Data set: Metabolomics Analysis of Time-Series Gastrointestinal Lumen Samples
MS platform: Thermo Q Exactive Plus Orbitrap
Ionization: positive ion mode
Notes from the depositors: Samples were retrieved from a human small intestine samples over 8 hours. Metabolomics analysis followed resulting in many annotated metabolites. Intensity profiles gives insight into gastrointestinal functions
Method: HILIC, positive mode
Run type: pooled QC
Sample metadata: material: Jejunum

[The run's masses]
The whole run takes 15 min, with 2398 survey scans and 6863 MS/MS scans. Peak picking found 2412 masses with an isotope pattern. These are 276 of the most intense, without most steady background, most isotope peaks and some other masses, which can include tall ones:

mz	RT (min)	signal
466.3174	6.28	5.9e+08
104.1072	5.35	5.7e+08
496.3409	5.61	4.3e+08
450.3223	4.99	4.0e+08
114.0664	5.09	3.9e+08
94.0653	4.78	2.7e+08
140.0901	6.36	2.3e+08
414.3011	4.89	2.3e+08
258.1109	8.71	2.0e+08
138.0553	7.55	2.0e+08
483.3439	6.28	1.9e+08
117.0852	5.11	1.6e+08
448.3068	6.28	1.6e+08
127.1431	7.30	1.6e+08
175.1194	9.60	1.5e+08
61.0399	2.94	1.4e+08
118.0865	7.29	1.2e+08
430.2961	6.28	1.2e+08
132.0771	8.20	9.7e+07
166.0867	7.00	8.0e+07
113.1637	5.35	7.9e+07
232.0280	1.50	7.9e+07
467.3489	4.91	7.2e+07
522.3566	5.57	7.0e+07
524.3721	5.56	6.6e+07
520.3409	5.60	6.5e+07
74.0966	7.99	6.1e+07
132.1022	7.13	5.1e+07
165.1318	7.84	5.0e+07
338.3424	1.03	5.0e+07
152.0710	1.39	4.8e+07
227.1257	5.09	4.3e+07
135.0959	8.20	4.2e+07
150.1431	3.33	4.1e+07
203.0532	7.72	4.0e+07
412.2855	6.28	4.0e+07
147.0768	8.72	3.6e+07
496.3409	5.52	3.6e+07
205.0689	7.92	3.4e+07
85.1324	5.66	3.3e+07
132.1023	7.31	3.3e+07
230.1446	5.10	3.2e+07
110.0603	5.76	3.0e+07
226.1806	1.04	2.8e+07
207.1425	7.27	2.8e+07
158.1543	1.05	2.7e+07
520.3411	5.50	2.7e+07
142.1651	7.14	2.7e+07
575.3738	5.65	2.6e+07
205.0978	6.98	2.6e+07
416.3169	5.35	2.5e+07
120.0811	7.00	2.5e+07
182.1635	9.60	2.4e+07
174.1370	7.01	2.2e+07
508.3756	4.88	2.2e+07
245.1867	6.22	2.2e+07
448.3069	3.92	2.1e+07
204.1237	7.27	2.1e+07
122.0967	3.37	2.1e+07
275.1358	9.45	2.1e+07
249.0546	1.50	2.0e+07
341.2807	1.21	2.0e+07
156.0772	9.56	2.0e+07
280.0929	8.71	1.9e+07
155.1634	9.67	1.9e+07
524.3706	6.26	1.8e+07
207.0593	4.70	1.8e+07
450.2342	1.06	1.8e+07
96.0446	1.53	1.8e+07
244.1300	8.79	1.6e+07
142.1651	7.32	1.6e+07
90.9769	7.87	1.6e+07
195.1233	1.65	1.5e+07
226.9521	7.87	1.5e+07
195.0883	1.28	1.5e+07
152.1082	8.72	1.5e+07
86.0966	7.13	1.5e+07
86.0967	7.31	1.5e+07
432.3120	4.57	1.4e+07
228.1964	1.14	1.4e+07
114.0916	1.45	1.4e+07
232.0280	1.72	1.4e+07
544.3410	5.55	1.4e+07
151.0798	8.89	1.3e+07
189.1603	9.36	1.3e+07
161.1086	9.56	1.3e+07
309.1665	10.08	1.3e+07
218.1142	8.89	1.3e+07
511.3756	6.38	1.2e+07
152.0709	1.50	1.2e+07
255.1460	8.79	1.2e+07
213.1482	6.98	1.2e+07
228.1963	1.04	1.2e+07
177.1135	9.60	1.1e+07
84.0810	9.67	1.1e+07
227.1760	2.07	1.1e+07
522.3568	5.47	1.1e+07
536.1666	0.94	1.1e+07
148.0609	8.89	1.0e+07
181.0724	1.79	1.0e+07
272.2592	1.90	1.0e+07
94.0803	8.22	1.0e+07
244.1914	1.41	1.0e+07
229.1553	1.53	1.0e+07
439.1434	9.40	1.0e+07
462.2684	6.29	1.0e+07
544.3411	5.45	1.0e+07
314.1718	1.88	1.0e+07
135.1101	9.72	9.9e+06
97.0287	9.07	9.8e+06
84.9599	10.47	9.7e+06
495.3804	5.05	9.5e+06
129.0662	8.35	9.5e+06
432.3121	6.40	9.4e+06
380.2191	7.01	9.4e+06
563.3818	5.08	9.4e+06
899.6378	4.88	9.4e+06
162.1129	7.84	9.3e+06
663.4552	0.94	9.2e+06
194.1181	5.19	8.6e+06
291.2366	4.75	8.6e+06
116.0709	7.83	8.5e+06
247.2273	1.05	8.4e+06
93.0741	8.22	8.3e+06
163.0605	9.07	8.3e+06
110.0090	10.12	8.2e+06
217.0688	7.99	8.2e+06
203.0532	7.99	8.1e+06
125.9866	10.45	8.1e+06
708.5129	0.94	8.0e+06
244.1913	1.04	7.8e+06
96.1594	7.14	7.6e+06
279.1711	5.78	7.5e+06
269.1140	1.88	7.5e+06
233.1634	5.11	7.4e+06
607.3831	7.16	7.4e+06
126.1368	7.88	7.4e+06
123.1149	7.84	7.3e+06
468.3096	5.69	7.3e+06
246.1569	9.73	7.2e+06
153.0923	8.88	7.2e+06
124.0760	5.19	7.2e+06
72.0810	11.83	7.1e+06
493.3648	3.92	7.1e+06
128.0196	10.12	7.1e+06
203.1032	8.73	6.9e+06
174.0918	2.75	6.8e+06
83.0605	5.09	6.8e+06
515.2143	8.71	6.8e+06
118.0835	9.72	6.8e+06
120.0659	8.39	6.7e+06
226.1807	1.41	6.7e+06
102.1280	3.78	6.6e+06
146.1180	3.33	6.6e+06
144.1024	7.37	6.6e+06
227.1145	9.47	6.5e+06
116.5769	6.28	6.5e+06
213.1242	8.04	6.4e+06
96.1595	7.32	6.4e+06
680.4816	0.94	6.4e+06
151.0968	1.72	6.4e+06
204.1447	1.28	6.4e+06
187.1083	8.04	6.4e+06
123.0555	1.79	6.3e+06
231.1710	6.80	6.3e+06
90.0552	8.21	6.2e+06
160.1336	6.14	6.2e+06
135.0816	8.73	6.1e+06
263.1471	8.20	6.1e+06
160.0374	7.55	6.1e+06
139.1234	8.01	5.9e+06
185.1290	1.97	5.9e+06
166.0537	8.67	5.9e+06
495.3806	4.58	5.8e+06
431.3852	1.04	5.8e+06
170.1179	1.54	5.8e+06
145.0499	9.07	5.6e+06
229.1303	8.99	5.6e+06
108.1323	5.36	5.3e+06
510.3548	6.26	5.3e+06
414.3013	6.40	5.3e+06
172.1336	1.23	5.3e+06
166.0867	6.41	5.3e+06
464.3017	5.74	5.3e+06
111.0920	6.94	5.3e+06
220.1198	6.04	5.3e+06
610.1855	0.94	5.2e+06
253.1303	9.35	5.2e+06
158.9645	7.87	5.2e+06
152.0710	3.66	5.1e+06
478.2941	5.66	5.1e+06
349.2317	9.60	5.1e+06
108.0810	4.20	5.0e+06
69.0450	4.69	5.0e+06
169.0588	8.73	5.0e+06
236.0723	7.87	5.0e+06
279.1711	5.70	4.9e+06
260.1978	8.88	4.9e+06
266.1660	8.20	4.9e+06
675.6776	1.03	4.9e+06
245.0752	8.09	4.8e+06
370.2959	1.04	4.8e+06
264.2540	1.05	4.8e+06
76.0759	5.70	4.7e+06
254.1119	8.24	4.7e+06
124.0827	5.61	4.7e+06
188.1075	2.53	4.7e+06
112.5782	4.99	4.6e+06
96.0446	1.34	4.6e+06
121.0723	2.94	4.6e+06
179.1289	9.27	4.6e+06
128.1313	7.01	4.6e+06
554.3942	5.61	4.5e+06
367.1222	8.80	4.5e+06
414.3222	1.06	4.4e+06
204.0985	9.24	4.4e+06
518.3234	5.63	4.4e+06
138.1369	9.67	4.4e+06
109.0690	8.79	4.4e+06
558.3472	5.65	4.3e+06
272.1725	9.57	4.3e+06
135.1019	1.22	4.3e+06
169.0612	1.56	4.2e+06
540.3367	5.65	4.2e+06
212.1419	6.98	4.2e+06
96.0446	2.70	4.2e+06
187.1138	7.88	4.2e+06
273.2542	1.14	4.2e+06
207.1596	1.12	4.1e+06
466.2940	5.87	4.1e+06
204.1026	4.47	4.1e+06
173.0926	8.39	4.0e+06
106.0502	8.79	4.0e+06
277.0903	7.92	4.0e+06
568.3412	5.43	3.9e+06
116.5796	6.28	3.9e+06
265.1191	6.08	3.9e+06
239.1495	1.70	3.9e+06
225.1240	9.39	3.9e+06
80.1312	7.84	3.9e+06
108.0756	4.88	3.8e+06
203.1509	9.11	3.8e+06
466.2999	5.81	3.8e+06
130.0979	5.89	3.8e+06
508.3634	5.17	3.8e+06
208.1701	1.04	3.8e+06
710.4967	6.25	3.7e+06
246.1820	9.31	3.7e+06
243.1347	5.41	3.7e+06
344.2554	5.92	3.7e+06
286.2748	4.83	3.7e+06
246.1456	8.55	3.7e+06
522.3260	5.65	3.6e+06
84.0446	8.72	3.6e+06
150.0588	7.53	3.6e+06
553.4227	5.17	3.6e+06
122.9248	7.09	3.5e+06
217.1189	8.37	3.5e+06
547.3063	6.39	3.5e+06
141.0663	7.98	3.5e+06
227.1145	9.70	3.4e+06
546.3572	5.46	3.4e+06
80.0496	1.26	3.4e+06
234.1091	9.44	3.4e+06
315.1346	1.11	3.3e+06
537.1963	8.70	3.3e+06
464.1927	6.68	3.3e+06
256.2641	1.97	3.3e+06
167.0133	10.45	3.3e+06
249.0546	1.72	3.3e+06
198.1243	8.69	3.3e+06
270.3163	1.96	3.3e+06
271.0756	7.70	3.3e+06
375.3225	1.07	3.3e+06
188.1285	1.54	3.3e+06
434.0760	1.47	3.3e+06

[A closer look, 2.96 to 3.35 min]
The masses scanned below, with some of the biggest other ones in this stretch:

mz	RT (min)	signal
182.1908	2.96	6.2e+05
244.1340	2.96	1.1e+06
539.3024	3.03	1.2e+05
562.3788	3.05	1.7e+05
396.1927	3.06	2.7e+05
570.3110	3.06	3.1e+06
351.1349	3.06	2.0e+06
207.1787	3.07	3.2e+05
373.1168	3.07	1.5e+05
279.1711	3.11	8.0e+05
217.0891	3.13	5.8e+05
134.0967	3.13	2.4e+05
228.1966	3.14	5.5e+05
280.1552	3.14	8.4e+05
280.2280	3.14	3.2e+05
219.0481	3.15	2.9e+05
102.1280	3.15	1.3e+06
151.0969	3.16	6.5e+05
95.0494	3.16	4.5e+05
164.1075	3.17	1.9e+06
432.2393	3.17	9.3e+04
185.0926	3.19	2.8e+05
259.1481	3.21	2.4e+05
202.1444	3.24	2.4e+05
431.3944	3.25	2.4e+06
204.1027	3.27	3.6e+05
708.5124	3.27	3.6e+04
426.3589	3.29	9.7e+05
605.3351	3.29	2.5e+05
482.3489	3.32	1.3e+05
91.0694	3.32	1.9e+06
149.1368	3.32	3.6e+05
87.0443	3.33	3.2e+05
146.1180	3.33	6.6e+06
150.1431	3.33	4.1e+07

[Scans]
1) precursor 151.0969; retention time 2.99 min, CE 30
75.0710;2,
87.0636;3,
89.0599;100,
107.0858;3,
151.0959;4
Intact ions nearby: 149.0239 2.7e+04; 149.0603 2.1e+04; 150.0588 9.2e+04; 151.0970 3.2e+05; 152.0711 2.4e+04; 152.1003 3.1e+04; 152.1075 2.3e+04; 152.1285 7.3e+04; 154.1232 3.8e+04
Ion C6H15O4+, likely [M+H]+ of C6H14O4; structure open. Confidence 0.77.
Peak formulas, by exact mass: 151.0959 = C6H15O4+ precursor; 89.0599 = C4H9O2+ loss of C2H6O2
Chance of each structure for C6H14O4 [M+H]+: 0.41 Triethylene glycol, OCCOCCOCCO; 0.59 other

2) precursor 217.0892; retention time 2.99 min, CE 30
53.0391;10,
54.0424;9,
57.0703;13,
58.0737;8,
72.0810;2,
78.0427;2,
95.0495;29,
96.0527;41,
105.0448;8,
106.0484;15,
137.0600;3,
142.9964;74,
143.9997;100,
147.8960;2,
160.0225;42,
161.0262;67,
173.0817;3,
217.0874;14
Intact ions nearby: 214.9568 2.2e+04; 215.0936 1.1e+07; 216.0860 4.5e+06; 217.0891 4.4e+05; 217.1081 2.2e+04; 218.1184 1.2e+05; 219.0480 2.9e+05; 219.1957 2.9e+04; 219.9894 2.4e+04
Reads as magnesium adduct ion (MgC4H16N3O4Na+). Confidence 0.55.

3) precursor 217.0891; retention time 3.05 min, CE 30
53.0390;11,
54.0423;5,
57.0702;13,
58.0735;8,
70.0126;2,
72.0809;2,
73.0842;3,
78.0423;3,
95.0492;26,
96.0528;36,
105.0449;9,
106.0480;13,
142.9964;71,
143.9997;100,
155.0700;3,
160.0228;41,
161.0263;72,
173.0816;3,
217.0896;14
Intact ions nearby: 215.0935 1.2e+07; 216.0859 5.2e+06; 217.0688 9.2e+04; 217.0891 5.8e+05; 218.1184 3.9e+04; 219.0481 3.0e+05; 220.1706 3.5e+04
Reads as magnesium adduct ion (MgC4H16N3O4Na+). Confidence 0.55.

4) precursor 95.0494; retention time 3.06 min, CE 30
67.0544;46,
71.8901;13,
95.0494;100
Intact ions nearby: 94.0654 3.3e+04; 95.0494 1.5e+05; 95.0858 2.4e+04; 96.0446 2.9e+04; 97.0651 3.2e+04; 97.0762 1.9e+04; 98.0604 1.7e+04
Ion formula C6H7O+; adduct and structure open. This scan alone may not settle the call. Confidence 0.91.
Peak formulas, by exact mass: 95.0494 = C6H7O+ precursor; 67.0544 = C5H7+ loss of CO

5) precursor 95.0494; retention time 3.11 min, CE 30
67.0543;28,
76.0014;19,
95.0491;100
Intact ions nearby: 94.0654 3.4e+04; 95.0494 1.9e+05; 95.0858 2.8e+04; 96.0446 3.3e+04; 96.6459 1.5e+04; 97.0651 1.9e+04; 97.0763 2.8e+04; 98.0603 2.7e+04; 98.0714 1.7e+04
Ion formula C6H7O+; adduct and structure open. This scan alone may not settle the call. Confidence 0.93.
Peak formulas, by exact mass: 95.0491 = C6H7O+ precursor; 67.0543 = C5H7+ loss of CO

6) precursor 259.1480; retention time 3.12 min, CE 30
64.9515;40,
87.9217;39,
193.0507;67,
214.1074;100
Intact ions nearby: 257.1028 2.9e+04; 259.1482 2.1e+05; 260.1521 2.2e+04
Tentative composition C12H21N2O4+. What was isolated is the M+2 isotope of that ion.

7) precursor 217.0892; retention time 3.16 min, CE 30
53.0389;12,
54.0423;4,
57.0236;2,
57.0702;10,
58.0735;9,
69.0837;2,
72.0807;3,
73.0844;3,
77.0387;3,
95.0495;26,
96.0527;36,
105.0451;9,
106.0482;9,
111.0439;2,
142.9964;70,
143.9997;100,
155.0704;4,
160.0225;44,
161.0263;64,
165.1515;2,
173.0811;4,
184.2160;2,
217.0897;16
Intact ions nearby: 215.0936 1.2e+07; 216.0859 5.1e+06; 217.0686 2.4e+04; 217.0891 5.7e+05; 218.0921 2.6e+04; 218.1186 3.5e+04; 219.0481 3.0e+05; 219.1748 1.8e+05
Reads as magnesium adduct ion (MgC4H16N3O4Na+). Confidence 0.55.

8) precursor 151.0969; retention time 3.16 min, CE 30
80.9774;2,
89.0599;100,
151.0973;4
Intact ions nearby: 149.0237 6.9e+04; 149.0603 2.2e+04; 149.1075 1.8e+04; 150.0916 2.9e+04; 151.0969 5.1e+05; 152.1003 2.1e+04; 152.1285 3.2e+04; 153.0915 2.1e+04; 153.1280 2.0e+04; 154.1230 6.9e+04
Likely Triethylene glycol, OCCOCCOCCO (C6H14O4, [M+H]+). Confidence 0.77. Likely class: Organooxygen compounds. This scan alone may not settle the call.
Peak formulas, by exact mass: 151.0973 = C6H15O4+ precursor; 89.0599 = C4H9O2+ (*CCOCCO)
Chance of each structure for C6H14O4 [M+H]+: 0.77 Triethylene glycol, OCCOCCOCCO; 0.23 other

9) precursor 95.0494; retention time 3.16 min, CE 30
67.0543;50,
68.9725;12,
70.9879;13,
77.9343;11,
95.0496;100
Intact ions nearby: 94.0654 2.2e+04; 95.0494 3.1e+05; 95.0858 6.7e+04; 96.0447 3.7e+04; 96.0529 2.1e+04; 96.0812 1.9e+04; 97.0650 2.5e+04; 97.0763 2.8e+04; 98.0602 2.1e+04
Tentative composition C6H7O+. Confidence 0.88.
Peak formulas, by exact mass: 95.0496 = C6H7O+ precursor; 67.0543 = C5H7+ loss of CO

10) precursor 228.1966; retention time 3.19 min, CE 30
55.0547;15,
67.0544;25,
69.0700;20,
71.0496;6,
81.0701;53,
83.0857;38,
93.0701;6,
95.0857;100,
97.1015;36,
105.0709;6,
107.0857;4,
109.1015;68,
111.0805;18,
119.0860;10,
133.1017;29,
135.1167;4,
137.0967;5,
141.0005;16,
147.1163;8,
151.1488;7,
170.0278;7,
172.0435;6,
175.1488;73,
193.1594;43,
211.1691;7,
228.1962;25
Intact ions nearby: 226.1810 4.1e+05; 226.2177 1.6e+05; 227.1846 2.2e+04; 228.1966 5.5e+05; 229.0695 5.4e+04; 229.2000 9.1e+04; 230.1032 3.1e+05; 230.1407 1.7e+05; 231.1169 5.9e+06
Ion formula C13H26NO2+; adduct and structure open. Confidence 1.00. Likely class: Fatty Acyls.
Peak formulas, by exact mass: 228.1962 = C13H26NO2+ precursor; 211.1691 = C13H23O2+ loss of NH3; 193.1594 = C13H21O+ loss of H2O + NH3; 175.1488 = C13H19+ loss of 2 H2O + NH3; 151.1488 = C11H19+ loss of C2H7NO2; 147.1163 = C11H15+; 135.1167 = C10H15+; 133.1017 = C10H13+; 119.0860 = C9H11+; 111.0805 = C7H11O+; 109.1015 = C8H13+; 107.0857 = C8H11+; 105.0709 = C8H9+; 97.1015 = C7H13+; 95.0857 = C7H11+; 93.0701 = C7H9+; 83.0857 = C6H11+; 81.0701 = C6H9+; 71.0496 = C4H7O+; 69.0700 = C5H9+; 67.0544 = C5H7+; 55.0547 = C4H7+

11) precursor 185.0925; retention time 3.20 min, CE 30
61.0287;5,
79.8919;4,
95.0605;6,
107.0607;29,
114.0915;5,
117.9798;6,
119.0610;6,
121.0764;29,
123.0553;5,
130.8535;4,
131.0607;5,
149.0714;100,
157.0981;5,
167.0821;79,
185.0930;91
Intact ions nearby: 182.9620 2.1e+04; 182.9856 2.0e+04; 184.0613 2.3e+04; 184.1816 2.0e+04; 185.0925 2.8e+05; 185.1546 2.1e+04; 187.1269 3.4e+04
Ion C8H13N2O3+, likely [M+H]+ of C8H12N2O3; structure open. Confidence 0.95. Likely class: Diazines.
Peak formulas, by exact mass: 185.0930 = C8H13N2O3+ precursor; 167.0821 = C8H11N2O2+ loss of H2O; 157.0981 = C7H13N2O2+ loss of CO; 149.0714 = C8H9N2O+ loss of 2 H2O; 131.0607 = C8H7N2+ loss of 3 H2O; 123.0553 = C6H7N2O+ loss of C2H6O2; 121.0764 = C7H9N2+ loss of CH2O2 + H2O; 119.0610 = C7H7N2+; 114.0915 = C6H12NO+ loss of C2HNO2; 107.0607 = C6H7N2+ loss of C2H6O3; 95.0605 = C5H7N2+ loss of C3H6O3; 61.0287 = C2H5O2+
Chance of each structure for C8H12N2O3 [M+H]+: 0.19 4-pyrazin-2-ylbutane-1,2,3-triol, OCC(O)C(O)Cc1cnccn1; 0.18 3-[3-(hydroxymethyl)pyrazin-2-yl]propane-1,2-diol, OCc1nccnc1CC(O)CO; 0.63 other

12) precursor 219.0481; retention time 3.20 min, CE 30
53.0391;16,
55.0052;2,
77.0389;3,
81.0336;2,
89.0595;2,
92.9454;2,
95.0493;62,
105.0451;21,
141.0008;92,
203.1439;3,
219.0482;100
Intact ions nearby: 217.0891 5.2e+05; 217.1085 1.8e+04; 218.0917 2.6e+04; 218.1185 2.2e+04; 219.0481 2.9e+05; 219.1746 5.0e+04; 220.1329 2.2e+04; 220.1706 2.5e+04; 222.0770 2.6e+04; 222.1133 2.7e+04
Ion C12H11O2S+, likely [M+H]+ of C12H10O2S; structure open. Confidence 1.00. Likely class: Benzene and substituted derivatives.
Peak formulas, by exact mass: 219.0482 = C12H11O2S+ precursor; 141.0008 = C6H5O2S+ loss of C6H6; 95.0493 = C6H7O+; 53.0391 = C4H5+
Chance of each structure for C12H10O2S [M+H]+: 0.45 Diphenylsulfone, O=S(=O)(c1ccccc1)c1ccccc1; 0.55 other

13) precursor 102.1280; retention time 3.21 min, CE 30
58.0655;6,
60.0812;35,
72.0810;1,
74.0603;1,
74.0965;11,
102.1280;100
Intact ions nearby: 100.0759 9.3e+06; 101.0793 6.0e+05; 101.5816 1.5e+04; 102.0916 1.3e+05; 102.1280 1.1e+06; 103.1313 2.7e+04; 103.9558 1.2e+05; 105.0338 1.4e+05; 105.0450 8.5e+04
Ion formula C6H16N+; adduct and structure open. Confidence 1.00. Likely class: Organonitrogen compounds.
Peak formulas, by exact mass: 102.1280 = C6H16N+ precursor; 74.0965 = C4H12N+ loss of C2H4; 60.0812 = C3H10N+ loss of C3H6; 58.0655 = C3H8N+ loss of C3H8

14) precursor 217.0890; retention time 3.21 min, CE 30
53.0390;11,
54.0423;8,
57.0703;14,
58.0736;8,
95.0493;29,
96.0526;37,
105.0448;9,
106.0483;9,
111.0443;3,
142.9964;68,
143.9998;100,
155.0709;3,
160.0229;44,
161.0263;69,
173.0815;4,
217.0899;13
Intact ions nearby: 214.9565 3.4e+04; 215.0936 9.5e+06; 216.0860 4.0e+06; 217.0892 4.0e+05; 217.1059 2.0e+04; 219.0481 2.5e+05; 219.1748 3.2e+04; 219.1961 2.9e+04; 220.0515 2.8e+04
Reads as magnesium adduct ion (MgC4H16N3O4Na+). Confidence 0.55.

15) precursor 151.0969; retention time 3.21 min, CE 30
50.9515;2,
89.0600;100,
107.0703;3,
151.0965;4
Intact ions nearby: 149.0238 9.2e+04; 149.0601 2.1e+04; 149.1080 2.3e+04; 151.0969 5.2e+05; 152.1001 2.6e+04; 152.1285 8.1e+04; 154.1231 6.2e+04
Ion C6H15O4+, likely [M+H]+ of C6H14O4; structure open. Confidence 0.77.
Peak formulas, by exact mass: 151.0965 = C6H15O4+ precursor; 89.0600 = C4H9O2+ loss of C2H6O2
Chance of each structure for C6H14O4 [M+H]+: 0.41 Triethylene glycol, OCCOCCOCCO; 0.59 other

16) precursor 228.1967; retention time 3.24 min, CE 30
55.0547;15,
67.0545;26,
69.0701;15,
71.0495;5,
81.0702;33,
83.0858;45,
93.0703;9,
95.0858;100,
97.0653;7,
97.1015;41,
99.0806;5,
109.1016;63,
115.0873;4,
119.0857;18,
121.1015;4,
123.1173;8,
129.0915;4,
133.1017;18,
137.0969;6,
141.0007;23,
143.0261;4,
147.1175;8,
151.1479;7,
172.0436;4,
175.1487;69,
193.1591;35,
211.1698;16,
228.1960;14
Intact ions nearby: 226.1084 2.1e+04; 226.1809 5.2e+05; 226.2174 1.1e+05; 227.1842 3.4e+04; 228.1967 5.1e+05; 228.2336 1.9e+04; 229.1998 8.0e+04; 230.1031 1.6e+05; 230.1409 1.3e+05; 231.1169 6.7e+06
Ion formula C13H26NO2+; adduct and structure open. Confidence 1.00. Likely class: Fatty Acyls.
Peak formulas, by exact mass: 228.1960 = C13H26NO2+ precursor; 211.1698 = C13H23O2+ loss of NH3; 193.1591 = C13H21O+ loss of H2O + NH3; 175.1487 = C13H19+ loss of 2 H2O + NH3; 151.1479 = C11H19+ loss of C2H7NO2; 147.1175 = C11H15+; 133.1017 = C10H13+; 123.1173 = C9H15+; 121.1015 = C9H13+; 119.0857 = C9H11+; 109.1016 = C8H13+; 99.0806 = C6H11O+; 97.1015 = C7H13+; 97.0653 = C6H9O+; 95.0858 = C7H11+; 93.0703 = C7H9+; 83.0858 = C6H11+; 81.0702 = C6H9+; 71.0495 = C4H7O+; 69.0701 = C5H9+; 67.0545 = C5H7+; 55.0547 = C4H7+

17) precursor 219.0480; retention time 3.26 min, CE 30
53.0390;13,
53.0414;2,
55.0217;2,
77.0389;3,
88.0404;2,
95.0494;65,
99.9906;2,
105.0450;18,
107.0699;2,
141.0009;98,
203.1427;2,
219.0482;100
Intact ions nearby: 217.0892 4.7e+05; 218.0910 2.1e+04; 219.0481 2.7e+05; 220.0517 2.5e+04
Ion C12H11O2S+, likely [M+H]+ of C12H10O2S; structure open. Confidence 1.00. Likely class: Benzene and substituted derivatives.
Peak formulas, by exact mass: 219.0482 = C12H11O2S+ precursor; 141.0009 = C6H5O2S+ loss of C6H6; 95.0494 = C6H7O+; 53.0390 = C4H5+
Chance of each structure for C12H10O2S [M+H]+: 0.45 Diphenylsulfone, O=S(=O)(c1ccccc1)c1ccccc1; 0.55 other

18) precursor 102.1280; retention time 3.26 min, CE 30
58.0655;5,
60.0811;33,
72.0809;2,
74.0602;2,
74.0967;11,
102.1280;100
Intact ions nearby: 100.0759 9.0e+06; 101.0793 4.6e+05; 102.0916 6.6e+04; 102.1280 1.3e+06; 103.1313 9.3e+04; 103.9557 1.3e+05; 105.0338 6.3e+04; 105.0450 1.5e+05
Ion formula C6H16N+; adduct and structure open. Confidence 1.00. Likely class: Organonitrogen compounds.
Peak formulas, by exact mass: 102.1280 = C6H16N+ precursor; 74.0967 = C4H12N+ loss of C2H4; 72.0809 = C4H10N+ loss of C2H6; 60.0811 = C3H10N+ loss of C3H6; 58.0655 = C3H8N+ loss of C3H8

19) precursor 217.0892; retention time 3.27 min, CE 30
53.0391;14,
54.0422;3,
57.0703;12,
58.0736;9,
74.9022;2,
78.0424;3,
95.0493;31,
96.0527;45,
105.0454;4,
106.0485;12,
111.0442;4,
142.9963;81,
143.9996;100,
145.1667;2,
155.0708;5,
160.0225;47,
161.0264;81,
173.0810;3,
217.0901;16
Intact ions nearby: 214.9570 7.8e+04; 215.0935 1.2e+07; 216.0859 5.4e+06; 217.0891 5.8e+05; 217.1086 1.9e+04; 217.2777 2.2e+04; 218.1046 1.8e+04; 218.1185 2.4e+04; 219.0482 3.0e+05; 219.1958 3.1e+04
Reads as magnesium adduct ion (MgC4H16N3O4Na+). Confidence 0.55.

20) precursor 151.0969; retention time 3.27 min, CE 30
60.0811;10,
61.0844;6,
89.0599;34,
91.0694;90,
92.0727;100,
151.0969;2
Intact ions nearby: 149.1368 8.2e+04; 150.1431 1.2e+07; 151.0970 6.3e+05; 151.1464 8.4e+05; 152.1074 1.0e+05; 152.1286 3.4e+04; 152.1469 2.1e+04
Ion formula C6H15O4+; adduct and structure open. Much of the strong signal is not assigned to this ion. The spectrum may be mixed.

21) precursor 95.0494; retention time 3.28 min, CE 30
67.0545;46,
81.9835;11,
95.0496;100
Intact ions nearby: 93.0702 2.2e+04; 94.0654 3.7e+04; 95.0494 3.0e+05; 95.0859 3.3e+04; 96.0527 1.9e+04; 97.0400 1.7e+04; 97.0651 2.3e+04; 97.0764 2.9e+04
Ion formula C6H7O+; adduct and structure open. This scan alone may not settle the call. Confidence 0.98.
Peak formulas, by exact mass: 95.0496 = C6H7O+ precursor; 67.0545 = C5H7+ loss of CO

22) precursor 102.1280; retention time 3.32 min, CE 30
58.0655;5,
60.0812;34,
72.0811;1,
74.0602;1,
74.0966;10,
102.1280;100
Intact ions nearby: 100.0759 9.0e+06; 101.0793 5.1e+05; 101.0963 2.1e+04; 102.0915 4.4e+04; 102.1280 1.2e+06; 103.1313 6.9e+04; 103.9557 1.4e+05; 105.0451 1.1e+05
Ion formula C6H16N+; adduct and structure open. Confidence 1.00. Likely class: Organonitrogen compounds.
Peak formulas, by exact mass: 102.1280 = C6H16N+ precursor; 74.0966 = C4H12N+ loss of C2H4; 60.0812 = C3H10N+ loss of C3H6; 58.0655 = C3H8N+ loss of C3H8

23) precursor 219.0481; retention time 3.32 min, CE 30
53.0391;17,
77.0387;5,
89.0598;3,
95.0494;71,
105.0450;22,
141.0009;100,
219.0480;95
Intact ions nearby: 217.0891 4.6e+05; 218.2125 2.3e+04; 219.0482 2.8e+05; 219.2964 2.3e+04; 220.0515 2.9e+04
Ion formula C12H11O2S+; adduct and structure open. Confidence 1.00. Likely class: Benzene and substituted derivatives.
Peak formulas, by exact mass: 219.0480 = C12H11O2S+ precursor; 141.0009 = C6H5O2S+ loss of C6H6; 95.0494 = C6H7O+; 77.0387 = C6H5+; 53.0391 = C4H5+

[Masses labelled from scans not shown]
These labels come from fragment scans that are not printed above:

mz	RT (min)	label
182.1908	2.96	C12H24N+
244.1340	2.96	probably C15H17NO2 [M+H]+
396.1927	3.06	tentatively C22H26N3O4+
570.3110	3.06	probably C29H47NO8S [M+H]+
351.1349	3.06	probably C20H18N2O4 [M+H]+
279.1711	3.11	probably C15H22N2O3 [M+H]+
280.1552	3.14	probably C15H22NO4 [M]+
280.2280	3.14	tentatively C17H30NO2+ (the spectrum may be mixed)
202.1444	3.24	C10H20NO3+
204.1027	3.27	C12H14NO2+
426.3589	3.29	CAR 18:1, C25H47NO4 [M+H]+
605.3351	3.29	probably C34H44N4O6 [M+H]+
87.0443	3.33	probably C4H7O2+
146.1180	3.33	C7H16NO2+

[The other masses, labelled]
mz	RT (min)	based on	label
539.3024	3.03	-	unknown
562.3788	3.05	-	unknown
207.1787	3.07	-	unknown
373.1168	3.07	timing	probably [M+Na]+ of the molecule that gives 351.1349 (C20H18N2O4)
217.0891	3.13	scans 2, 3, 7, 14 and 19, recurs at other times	probably a magnesium adduct ion (perhaps background, or a peak's tail)
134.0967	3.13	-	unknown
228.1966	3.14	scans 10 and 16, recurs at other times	C13H26NO2+ (perhaps background, or a peak's tail)
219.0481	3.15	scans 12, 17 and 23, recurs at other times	probably C12H10O2S [M+H]+ (perhaps background, or a peak's tail)
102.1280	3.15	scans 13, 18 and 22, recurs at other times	C6H16N+ (perhaps background, or a peak's tail)
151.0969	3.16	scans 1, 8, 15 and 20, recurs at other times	likely Triethylene glycol, C6H14O4 [M+H]+, usually a lab contaminant (perhaps background, or a peak's tail)
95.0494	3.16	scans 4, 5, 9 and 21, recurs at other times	probably C6H7O+ (perhaps background, or a peak's tail)
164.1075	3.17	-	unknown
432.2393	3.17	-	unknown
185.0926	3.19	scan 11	probably C8H12N2O3 [M+H]+
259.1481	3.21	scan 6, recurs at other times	perhaps an isotope peak of C12H21N2O4+ (perhaps background, or a peak's tail)
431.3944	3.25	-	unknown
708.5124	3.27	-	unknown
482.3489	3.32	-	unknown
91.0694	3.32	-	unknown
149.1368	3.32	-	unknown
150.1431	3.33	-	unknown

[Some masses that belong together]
- At 3.06 min, 2 masses probably come from one molecule, C20H18N2O4: 351.1349 [M+H]+ and 373.1168 [M+Na]+.